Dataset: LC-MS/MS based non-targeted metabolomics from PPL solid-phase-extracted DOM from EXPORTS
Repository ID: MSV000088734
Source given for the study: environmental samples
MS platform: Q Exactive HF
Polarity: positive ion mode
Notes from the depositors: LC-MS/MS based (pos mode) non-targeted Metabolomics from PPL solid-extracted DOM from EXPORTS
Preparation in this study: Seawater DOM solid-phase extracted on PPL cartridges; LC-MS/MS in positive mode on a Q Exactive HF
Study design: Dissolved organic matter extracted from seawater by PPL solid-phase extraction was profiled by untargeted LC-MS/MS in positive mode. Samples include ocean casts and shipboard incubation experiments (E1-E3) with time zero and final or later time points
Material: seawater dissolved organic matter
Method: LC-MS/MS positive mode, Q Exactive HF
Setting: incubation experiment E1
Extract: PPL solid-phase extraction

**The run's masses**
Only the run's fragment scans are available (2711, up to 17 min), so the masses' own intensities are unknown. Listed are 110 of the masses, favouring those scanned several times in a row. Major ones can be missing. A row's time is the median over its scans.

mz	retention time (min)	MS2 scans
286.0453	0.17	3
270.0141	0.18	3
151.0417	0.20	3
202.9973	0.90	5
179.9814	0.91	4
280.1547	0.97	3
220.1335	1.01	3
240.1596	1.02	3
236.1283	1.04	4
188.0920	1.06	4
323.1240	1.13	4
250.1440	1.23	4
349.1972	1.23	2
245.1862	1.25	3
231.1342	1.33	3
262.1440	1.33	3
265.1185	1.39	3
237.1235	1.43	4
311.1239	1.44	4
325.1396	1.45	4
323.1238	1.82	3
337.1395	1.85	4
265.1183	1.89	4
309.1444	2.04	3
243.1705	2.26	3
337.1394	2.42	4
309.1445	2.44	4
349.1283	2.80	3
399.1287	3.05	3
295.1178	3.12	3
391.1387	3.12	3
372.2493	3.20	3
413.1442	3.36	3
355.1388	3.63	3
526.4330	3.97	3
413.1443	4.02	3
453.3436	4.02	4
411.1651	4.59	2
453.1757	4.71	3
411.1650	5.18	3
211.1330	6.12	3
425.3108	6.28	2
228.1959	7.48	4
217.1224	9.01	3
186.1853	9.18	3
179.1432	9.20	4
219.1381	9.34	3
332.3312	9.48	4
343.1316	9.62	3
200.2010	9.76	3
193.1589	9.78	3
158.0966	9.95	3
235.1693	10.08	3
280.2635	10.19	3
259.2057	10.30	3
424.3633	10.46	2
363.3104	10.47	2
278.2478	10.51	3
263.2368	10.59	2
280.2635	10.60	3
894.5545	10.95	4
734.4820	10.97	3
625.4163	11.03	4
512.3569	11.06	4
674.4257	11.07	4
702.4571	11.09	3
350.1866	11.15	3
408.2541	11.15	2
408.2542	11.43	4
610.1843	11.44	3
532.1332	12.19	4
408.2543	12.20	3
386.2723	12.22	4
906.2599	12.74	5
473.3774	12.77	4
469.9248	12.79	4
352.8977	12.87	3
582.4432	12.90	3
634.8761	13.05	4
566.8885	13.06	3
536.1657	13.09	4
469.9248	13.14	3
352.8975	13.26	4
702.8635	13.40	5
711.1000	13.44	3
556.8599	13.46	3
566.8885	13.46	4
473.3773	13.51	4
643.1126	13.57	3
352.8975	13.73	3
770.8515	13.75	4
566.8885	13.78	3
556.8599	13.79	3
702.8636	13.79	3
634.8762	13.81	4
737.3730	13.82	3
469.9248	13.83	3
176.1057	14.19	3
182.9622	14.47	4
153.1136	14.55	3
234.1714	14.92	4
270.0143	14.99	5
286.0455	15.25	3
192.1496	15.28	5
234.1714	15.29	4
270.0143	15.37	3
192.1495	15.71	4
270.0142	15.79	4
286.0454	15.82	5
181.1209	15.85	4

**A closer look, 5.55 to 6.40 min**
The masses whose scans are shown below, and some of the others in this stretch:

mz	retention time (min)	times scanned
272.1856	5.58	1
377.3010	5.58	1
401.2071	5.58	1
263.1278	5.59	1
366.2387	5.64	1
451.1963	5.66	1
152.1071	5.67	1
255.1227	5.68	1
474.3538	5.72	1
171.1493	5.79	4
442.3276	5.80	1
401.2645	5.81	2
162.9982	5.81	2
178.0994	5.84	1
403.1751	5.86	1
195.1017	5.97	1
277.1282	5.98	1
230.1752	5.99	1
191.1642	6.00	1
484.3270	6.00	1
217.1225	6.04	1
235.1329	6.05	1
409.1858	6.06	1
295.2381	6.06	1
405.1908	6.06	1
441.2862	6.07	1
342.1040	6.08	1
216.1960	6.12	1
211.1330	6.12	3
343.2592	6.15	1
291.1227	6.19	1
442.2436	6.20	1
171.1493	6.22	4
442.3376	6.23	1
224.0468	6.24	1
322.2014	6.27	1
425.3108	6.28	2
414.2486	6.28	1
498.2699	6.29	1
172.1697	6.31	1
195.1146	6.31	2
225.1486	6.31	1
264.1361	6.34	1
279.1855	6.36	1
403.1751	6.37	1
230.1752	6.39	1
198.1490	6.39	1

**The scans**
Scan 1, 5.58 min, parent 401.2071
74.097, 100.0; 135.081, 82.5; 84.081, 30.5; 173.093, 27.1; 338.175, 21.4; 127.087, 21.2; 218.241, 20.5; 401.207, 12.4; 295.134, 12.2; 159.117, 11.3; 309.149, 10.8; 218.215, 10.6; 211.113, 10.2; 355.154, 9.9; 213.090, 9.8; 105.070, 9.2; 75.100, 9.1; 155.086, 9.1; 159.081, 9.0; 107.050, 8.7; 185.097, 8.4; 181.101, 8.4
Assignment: Ion formula probably C22H29N2O5+.
Fragment ions: 74.097 = C4H12N+; 84.081 = C5H10N+; 105.070 = C8H9+; 107.050 = C7H7O+; 127.087 = C6H11N2O+; 135.081 = C9H11O+; 155.086 = C12H11+; 159.081 = C11H11O+; 159.117 = C12H15+; 173.093 = C7H13N2O3+; 181.101 = C14H13+; 185.097 = C13H13O+; 211.113 = C15H15O+; 295.134 = C19H19O3+; 338.175 = C21H24NO3+ (CH5NO2 lost); 401.207 = C22H29N2O5+ (precursor)
Structure candidates for C22H28N2O5 [M+H]+, most likely first: 0.15 CCOc1ccc(CC(C)(C)NCC(O)c2cc(O)cc3c2OCC(=O)N3)cc1; 0.85 other

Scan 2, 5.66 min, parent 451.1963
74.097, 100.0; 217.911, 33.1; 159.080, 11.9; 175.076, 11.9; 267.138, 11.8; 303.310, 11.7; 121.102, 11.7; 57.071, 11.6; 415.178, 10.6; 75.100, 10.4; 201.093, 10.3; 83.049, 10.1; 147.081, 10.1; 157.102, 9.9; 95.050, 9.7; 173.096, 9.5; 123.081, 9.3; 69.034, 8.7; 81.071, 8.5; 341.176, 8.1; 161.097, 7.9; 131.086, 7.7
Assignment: Ion formula probably C23H31O9+. Another ion of the same compound would help confirm this. Much of the strong signal is not assigned to this ion.

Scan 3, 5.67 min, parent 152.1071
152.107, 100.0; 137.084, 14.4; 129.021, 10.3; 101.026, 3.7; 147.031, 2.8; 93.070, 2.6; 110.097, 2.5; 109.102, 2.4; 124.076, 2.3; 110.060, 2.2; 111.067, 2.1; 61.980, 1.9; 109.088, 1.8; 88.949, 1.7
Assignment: Likely formula C9H13NO ([M+H]+, ion C9H14NO+).
Fragment ions: 93.070 = C7H9+ (C2H5NO lost); 109.102 = C8H13+ (HNCO lost); 110.060 = C6H8NO+ (C3H6 lost); 110.097 = C7H12N+ (C2H2O lost); 124.076 = C7H10NO+ (C2H4 lost); 137.084 = C8H11NO+•; 152.107 = C9H14NO+ (precursor)

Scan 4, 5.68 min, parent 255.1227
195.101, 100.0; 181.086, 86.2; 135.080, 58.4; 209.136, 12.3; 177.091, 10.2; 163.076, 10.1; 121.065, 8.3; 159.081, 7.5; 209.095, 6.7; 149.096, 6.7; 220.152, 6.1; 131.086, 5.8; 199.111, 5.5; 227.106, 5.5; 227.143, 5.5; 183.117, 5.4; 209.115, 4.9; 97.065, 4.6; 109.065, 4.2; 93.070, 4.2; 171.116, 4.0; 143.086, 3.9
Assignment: Likely formula C13H18O5 ([M+H]+, ion C13H19O5+).
Fragment ions: 93.070 = C7H9+; 97.065 = C6H9O+; 109.065 = C7H9O+; 121.065 = C8H9O+; 131.086 = C10H11+; 135.080 = C9H11O+; 149.096 = C10H13O+; 159.081 = C11H11O+; 163.076 = C10H11O2+ (C3H8O3 lost); 177.091 = C11H13O2+ (C2H6O3 lost); 181.086 = C10H13O3+ (C3H6O2 lost)

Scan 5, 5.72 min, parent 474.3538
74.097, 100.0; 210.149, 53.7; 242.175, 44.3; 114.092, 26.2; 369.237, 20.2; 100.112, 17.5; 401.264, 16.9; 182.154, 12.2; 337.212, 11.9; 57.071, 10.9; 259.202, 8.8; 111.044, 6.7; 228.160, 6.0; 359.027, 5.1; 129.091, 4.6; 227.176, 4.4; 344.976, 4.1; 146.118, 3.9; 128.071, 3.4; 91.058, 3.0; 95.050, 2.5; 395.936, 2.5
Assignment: Ion formula probably C24H48N3O6+. A better scan would help confirm this.
Fragment ions: 57.071 = C4H9+; 74.097 = C4H12N+; 100.112 = C6H14N+; 111.044 = C6H7O2+; 114.092 = C6H12NO+; 129.091 = C7H13O2+; 210.149 = C12H20NO2+; 227.176 = C12H23N2O2+; 228.160 = C12H22NO3+; 259.202 = C13H27N2O3+

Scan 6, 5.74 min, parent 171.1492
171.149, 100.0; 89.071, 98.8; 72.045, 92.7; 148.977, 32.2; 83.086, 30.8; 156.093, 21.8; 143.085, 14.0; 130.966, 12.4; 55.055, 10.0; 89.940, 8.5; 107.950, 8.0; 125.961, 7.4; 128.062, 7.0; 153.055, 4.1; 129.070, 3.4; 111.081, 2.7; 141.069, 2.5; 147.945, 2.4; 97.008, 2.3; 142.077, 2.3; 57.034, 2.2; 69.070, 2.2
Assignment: Tentatively 3-Cyclohexyl-1,1-dimethylurea, CN(C)C(=O)NC1CCCCC1 (C9H18N2O, [M+H]+).
Fragment ions: 55.055 = C4H7+; 72.045 = C3H6NO+ (C6H13N lost); 83.086 = C6H11+ (C3H8N2O lost); 89.071 = C3H9N2O+ (C6H10 lost); 171.149 = C9H19N2O+ (precursor)
Structure candidates for C9H18N2O [M+H]+, most likely first: 0.55 3-Cyclohexyl-1,1-dimethylurea, CN(C)C(=O)NC1CCCCC1; 0.45 other

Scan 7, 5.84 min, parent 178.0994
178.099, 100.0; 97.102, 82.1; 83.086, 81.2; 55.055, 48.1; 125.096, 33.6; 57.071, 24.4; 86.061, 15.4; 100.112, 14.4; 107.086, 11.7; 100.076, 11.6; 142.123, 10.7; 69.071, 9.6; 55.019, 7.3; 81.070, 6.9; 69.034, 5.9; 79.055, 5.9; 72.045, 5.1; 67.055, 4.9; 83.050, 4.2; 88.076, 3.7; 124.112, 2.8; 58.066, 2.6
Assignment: Likely formula C8H16ClNO ([M+H]+, ion C8H17ClNO+).
Fragment ions: 55.019 = C3H3O+; 55.055 = C4H7+; 57.071 = C4H9+; 67.055 = C5H7+; 69.034 = C4H5O+; 69.071 = C5H9+; 72.045 = C3H6NO+; 79.055 = C6H7+; 81.070 = C6H9+; 83.050 = C5H7O+; 83.086 = C6H11+ (C2H6ClNO lost); 86.061 = C4H8NO+ (C4H9Cl lost); 88.076 = C4H10NO+ (C4H7Cl lost); 97.102 = C7H13+ (CH4ClNO lost); 100.076 = C5H10NO+ (C3H7Cl lost); 100.112 = C6H14N+ (C2H3ClO lost); 142.123 = C8H16NO+ (HCl lost); 178.099 = C8H17ClNO+ (precursor)
Structure candidates for C8H16ClNO [M+H]+, most likely first: 0.34 8-chlorooctanamide, NC(=O)CCCCCCCCl; 0.06 3-chlorooctanamide, CCCCCC(Cl)CC(N)=O; 0.60 other

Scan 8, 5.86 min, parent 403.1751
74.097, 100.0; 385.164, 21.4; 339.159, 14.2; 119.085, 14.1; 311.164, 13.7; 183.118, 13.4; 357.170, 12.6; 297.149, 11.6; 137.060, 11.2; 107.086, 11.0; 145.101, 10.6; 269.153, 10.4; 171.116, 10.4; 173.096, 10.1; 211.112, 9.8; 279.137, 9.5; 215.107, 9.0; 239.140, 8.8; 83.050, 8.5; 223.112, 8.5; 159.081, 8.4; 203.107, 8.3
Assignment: The ion is C22H27O7+.

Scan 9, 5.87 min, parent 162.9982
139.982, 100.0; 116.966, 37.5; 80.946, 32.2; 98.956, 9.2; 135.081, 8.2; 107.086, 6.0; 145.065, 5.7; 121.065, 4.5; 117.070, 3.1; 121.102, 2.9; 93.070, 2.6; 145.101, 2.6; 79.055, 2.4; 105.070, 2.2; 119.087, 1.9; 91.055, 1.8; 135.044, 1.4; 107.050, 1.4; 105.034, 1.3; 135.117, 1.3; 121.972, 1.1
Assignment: Reads as inorganic or metal-containing ion. A better scan would help confirm this.

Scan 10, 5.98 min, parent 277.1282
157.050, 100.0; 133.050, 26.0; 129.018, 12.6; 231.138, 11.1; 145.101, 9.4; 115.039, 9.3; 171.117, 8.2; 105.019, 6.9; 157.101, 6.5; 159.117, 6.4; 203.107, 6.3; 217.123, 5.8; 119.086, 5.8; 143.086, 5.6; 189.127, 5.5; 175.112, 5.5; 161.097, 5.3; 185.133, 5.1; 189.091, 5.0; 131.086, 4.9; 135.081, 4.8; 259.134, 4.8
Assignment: Tentatively Triethyl citrate, CCOC(=O)CC(O)(CC(=O)OCC)C(=O)OCC (C12H20O7, [M+H]+).
Fragment ions: 105.019 = C3H5O4+; 115.039 = C5H7O3+; 119.086 = C9H11+; 129.018 = C5H5O4+; 131.086 = C10H11+; 133.050 = C5H9O4+; 135.081 = C9H11O+; 143.086 = C11H11+; 145.101 = C11H13+; 157.050 = C7H9O4+; 161.097 = C11H13O+
Structure candidates for C12H20O7 [M+H]+, most likely first: 0.62 Triethyl citrate, CCOC(=O)CC(O)(CC(=O)OCC)C(=O)OCC; 0.38 other

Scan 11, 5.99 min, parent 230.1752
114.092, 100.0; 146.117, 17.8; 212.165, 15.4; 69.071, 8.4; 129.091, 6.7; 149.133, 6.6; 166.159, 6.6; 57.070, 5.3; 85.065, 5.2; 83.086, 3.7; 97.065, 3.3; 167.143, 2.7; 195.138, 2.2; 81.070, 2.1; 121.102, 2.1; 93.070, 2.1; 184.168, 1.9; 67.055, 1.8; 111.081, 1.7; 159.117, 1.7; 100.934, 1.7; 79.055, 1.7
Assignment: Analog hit: a known compound | CCCCC(=O)NCCCCCC(=O)O | [M+H]+ | delta +14.0157 | +CH2. (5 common, 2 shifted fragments) Likely C12H23NO3, observed as [M+H]+. The formula is firmer than the structure.
Fragment ions: 57.070 = C4H9+; 67.055 = C5H7+; 69.071 = C5H9+; 79.055 = C6H7+; 81.070 = C6H9+; 83.086 = C6H11+; 85.065 = C5H9O+; 93.070 = C7H9+; 97.065 = C6H9O+; 111.081 = C7H11O+; 114.092 = C6H12NO+; 146.117 = C7H16NO2+ (C5H8O lost)

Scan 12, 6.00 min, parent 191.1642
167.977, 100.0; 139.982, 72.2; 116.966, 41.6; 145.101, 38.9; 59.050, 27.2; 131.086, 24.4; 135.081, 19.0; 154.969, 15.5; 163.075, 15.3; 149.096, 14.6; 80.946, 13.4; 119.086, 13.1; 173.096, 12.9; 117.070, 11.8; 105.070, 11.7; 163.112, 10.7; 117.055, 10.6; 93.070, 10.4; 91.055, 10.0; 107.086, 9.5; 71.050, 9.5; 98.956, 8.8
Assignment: Likely formula C10H22O3 ([M+H]+, ion C10H23O3+). Much of the strong signal is not assigned to this ion.

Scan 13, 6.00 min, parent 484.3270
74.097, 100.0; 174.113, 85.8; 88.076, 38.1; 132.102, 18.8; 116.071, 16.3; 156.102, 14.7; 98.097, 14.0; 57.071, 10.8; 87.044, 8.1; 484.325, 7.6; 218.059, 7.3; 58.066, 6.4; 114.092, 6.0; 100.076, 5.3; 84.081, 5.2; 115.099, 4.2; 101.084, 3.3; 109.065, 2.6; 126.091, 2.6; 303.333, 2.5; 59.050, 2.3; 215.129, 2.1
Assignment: Ion formula probably C26H46NO7+.
Fragment ions: 57.071 = C4H9+; 58.066 = C3H8N+; 74.097 = C4H12N+; 84.081 = C5H10N+; 87.044 = C4H7O2+; 88.076 = C4H10NO+; 98.097 = C6H12N+; 100.076 = C5H10NO+; 114.092 = C6H12NO+; 116.071 = C5H10NO2+; 132.102 = C6H14NO2+; 156.102 = C8H14NO2+; 174.113 = C8H16NO3+; 484.325 = C26H46NO7+ (precursor)

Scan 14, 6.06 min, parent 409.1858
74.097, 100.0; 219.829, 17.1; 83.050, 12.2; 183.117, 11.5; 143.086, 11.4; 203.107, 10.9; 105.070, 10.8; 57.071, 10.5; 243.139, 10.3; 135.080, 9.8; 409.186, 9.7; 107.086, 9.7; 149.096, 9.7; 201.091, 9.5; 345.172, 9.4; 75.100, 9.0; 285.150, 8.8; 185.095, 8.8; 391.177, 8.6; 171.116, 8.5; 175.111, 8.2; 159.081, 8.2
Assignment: Ion formula probably C21H29O8+. Much of the strong signal is not assigned to this ion.

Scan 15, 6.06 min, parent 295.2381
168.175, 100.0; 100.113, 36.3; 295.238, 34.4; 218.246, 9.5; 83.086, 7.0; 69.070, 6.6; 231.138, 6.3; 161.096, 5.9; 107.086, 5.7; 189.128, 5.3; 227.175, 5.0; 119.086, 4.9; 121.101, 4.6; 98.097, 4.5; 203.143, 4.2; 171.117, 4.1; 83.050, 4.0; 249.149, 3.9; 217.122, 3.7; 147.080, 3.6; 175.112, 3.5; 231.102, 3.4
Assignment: Likely formula C17H30N2O2 ([M+H]+, ion C17H31N2O2+).
Fragment ions: 69.070 = C5H9+; 83.086 = C6H11+; 98.097 = C6H12N+; 100.113 = C6H14N+; 107.086 = C8H11+; 119.086 = C9H11+; 121.101 = C9H13+; 161.096 = C11H13O+; 168.175 = C11H22N+; 227.175 = C12H23N2O2+ (C5H8 lost); 295.238 = C17H31N2O2+ (precursor)

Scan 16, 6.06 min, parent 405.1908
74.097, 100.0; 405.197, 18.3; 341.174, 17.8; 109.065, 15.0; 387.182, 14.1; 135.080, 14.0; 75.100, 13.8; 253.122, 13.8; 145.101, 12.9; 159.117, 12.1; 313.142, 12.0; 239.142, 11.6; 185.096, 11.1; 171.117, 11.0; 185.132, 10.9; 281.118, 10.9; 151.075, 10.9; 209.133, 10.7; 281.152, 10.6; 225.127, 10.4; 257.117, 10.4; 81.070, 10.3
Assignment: The ion is C22H29O7+.
Fragment ions: 81.070 = C6H9+; 109.065 = C7H9O+; 135.080 = C9H11O+; 145.101 = C11H13+; 151.075 = C9H11O2+; 159.117 = C12H15+; 171.117 = C13H15+; 185.096 = C13H13O+; 185.132 = C14H17+; 209.133 = C16H17+; 225.127 = C16H17O+; 257.117 = C16H17O3+; 387.182 = C22H27O6+ (H2O lost); 405.197 = C22H29O7+ (precursor)

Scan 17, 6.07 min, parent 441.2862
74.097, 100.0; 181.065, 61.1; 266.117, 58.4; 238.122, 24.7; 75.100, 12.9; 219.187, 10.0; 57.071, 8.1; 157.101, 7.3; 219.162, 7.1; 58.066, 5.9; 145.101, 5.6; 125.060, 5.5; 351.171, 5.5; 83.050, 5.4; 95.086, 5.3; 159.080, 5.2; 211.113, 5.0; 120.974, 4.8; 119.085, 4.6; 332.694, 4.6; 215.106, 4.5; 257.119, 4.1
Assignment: Small ions: 145.101 C11H13+, 125.060 C7H9O2+, 95.086 C7H11+, 83.050 C5H7O+, 74.097 C4H12N+, 58.066 C3H8N+. Ranked ion formulas (unconfirmed): C25H37N4O3+ 0.38. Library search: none.

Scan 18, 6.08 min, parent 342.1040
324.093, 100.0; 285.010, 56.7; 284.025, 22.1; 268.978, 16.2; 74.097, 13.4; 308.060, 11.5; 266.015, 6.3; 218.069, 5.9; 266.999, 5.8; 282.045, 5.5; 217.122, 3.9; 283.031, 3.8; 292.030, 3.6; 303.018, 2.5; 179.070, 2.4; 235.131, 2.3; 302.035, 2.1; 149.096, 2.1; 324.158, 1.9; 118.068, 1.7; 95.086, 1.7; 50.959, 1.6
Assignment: Precursor loses H2O to 324.093. Small ions: 74.097 C4H12N+. Formula: undetermined. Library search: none.

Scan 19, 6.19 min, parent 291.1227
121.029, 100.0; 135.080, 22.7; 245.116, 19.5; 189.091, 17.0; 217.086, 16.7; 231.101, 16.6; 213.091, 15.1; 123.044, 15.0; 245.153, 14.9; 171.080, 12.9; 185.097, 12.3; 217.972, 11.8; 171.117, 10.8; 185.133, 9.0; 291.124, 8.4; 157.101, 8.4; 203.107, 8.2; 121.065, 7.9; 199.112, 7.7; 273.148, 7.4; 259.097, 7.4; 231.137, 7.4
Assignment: Likely formula C16H18O5 ([M+H]+, ion C16H19O5+).
Fragment ions: 121.029 = C7H5O2+; 121.065 = C8H9O+; 123.044 = C7H7O2+; 135.080 = C9H11O+; 157.101 = C12H13+; 171.080 = C12H11O+; 171.117 = C13H15+; 185.097 = C13H13O+; 185.133 = C14H17+; 189.091 = C12H13O2+; 199.112 = C14H15O+ (C2H4O4 lost); 203.107 = C13H15O2+ (C3H4O3 lost); 213.091 = C14H13O2+ (C2H6O3 lost); 217.086 = C13H13O3+ (C3H6O2 lost); 231.101 = C14H15O3+ (C2H4O2 lost); 259.097 = C15H15O4+ (CH4O lost); 291.124 = C16H19O5+ (precursor)

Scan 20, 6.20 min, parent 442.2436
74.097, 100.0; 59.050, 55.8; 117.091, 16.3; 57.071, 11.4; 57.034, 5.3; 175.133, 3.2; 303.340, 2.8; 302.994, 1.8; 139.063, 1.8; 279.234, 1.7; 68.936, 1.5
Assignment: Ion formula probably C22H36NO8+. The call may need more than this one scan.
Fragment ions: 57.034 = C3H5O+; 57.071 = C4H9+; 59.050 = C3H7O+; 117.091 = C6H13O2+

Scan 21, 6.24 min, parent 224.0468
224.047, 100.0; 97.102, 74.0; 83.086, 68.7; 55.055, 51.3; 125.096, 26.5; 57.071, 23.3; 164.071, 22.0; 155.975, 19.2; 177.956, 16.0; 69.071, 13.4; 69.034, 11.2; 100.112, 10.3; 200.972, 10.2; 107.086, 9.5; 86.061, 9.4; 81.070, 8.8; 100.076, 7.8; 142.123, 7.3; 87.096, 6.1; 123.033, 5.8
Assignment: Ion formula probably C8H17BrNO+. The selected precursor is its M+2 isotope peak.

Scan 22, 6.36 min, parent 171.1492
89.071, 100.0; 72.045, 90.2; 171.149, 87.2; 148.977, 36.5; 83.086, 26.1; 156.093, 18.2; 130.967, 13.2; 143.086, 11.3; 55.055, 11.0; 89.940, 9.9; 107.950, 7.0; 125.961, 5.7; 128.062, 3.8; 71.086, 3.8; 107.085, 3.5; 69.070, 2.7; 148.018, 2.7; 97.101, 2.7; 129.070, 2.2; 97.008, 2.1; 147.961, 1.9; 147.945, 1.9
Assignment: Tentatively 3-Cyclohexyl-1,1-dimethylurea, CN(C)C(=O)NC1CCCCC1 (C9H18N2O, [M+H]+).
Fragment ions: 55.055 = C4H7+; 72.045 = C3H6NO+ (C6H13N lost); 83.086 = C6H11+ (C3H8N2O lost); 89.071 = C3H9N2O+ (C6H10 lost); 171.149 = C9H19N2O+ (precursor)
Structure candidates for C9H18N2O [M+H]+, most likely first: 0.55 3-Cyclohexyl-1,1-dimethylurea, CN(C)C(=O)NC1CCCCC1; 0.45 other

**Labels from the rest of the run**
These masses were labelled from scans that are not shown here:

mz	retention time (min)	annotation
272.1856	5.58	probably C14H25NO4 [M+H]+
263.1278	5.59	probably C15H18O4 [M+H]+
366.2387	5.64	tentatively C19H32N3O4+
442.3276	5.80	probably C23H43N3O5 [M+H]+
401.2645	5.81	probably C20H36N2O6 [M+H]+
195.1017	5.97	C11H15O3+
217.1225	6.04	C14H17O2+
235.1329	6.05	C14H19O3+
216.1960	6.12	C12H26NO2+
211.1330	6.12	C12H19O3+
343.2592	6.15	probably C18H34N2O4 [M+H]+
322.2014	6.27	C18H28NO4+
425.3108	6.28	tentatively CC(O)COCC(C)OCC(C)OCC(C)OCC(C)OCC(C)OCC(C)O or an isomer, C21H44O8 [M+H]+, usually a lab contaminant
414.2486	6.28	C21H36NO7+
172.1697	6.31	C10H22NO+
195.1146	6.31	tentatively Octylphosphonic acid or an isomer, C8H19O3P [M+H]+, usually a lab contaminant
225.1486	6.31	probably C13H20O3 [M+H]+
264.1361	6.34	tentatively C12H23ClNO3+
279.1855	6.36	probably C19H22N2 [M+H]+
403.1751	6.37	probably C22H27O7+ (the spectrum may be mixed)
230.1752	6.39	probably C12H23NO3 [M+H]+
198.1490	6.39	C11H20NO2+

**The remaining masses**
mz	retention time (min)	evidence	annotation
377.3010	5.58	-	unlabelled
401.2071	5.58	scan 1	tentatively C22H29N2O5+
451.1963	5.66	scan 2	tentatively C23H31O9+ (the spectrum may be mixed)
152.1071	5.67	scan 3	probably C9H13NO [M+H]+
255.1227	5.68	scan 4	probably C13H18O5 [M+H]+
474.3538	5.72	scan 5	tentatively C24H48N3O6+
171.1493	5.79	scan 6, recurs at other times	tentatively 3-Cyclohexyl-1,1-dimethylurea, C9H18N2O [M+H]+ (perhaps background, or a peak's tail)
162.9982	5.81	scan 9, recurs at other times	probably an inorganic or metal-containing ion (perhaps background, or a peak's tail)
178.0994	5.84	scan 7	probably C8H16ClNO [M+H]+
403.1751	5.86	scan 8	probably C22H27O7+
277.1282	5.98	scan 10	tentatively Triethyl citrate, C12H20O7 [M+H]+, usually a lab contaminant
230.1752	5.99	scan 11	probably C12H23NO3 [M+H]+
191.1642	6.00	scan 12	probably C10H22O3 [M+H]+ (the spectrum may be mixed)
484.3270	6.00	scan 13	tentatively C26H46NO7+
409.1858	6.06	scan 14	tentatively C21H29O8+ (the spectrum may be mixed)
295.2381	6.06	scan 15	probably C17H30N2O2 [M+H]+
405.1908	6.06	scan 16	C22H29O7+
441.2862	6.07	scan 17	unlabelled
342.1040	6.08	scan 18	unlabelled
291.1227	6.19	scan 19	probably C16H18O5 [M+H]+
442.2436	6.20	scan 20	tentatively C22H36NO8+
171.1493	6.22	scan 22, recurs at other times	tentatively 3-Cyclohexyl-1,1-dimethylurea, C9H18N2O [M+H]+ (perhaps background, or a peak's tail)
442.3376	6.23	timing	probably [M+NH4]+ of the molecule that gives 425.3108 (tentatively CC(O)COCC(C)OCC(C)OCC(C)OCC(C)OCC(C)OCC(C)O or an isomer), usually a lab contaminant
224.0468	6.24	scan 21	perhaps an isotope peak of C8H17BrNO+
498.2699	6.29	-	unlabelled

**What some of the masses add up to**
- At 6.28 min, 2 masses probably come from one molecule, tentatively CC(O)COCC(C)OCC(C)OCC(C)OCC(C)OCC(C)OCC(C)O or an isomer (C21H44O8), usually a lab contaminant: 425.3108 [M+H]+ and 442.3376 [M+NH4]+.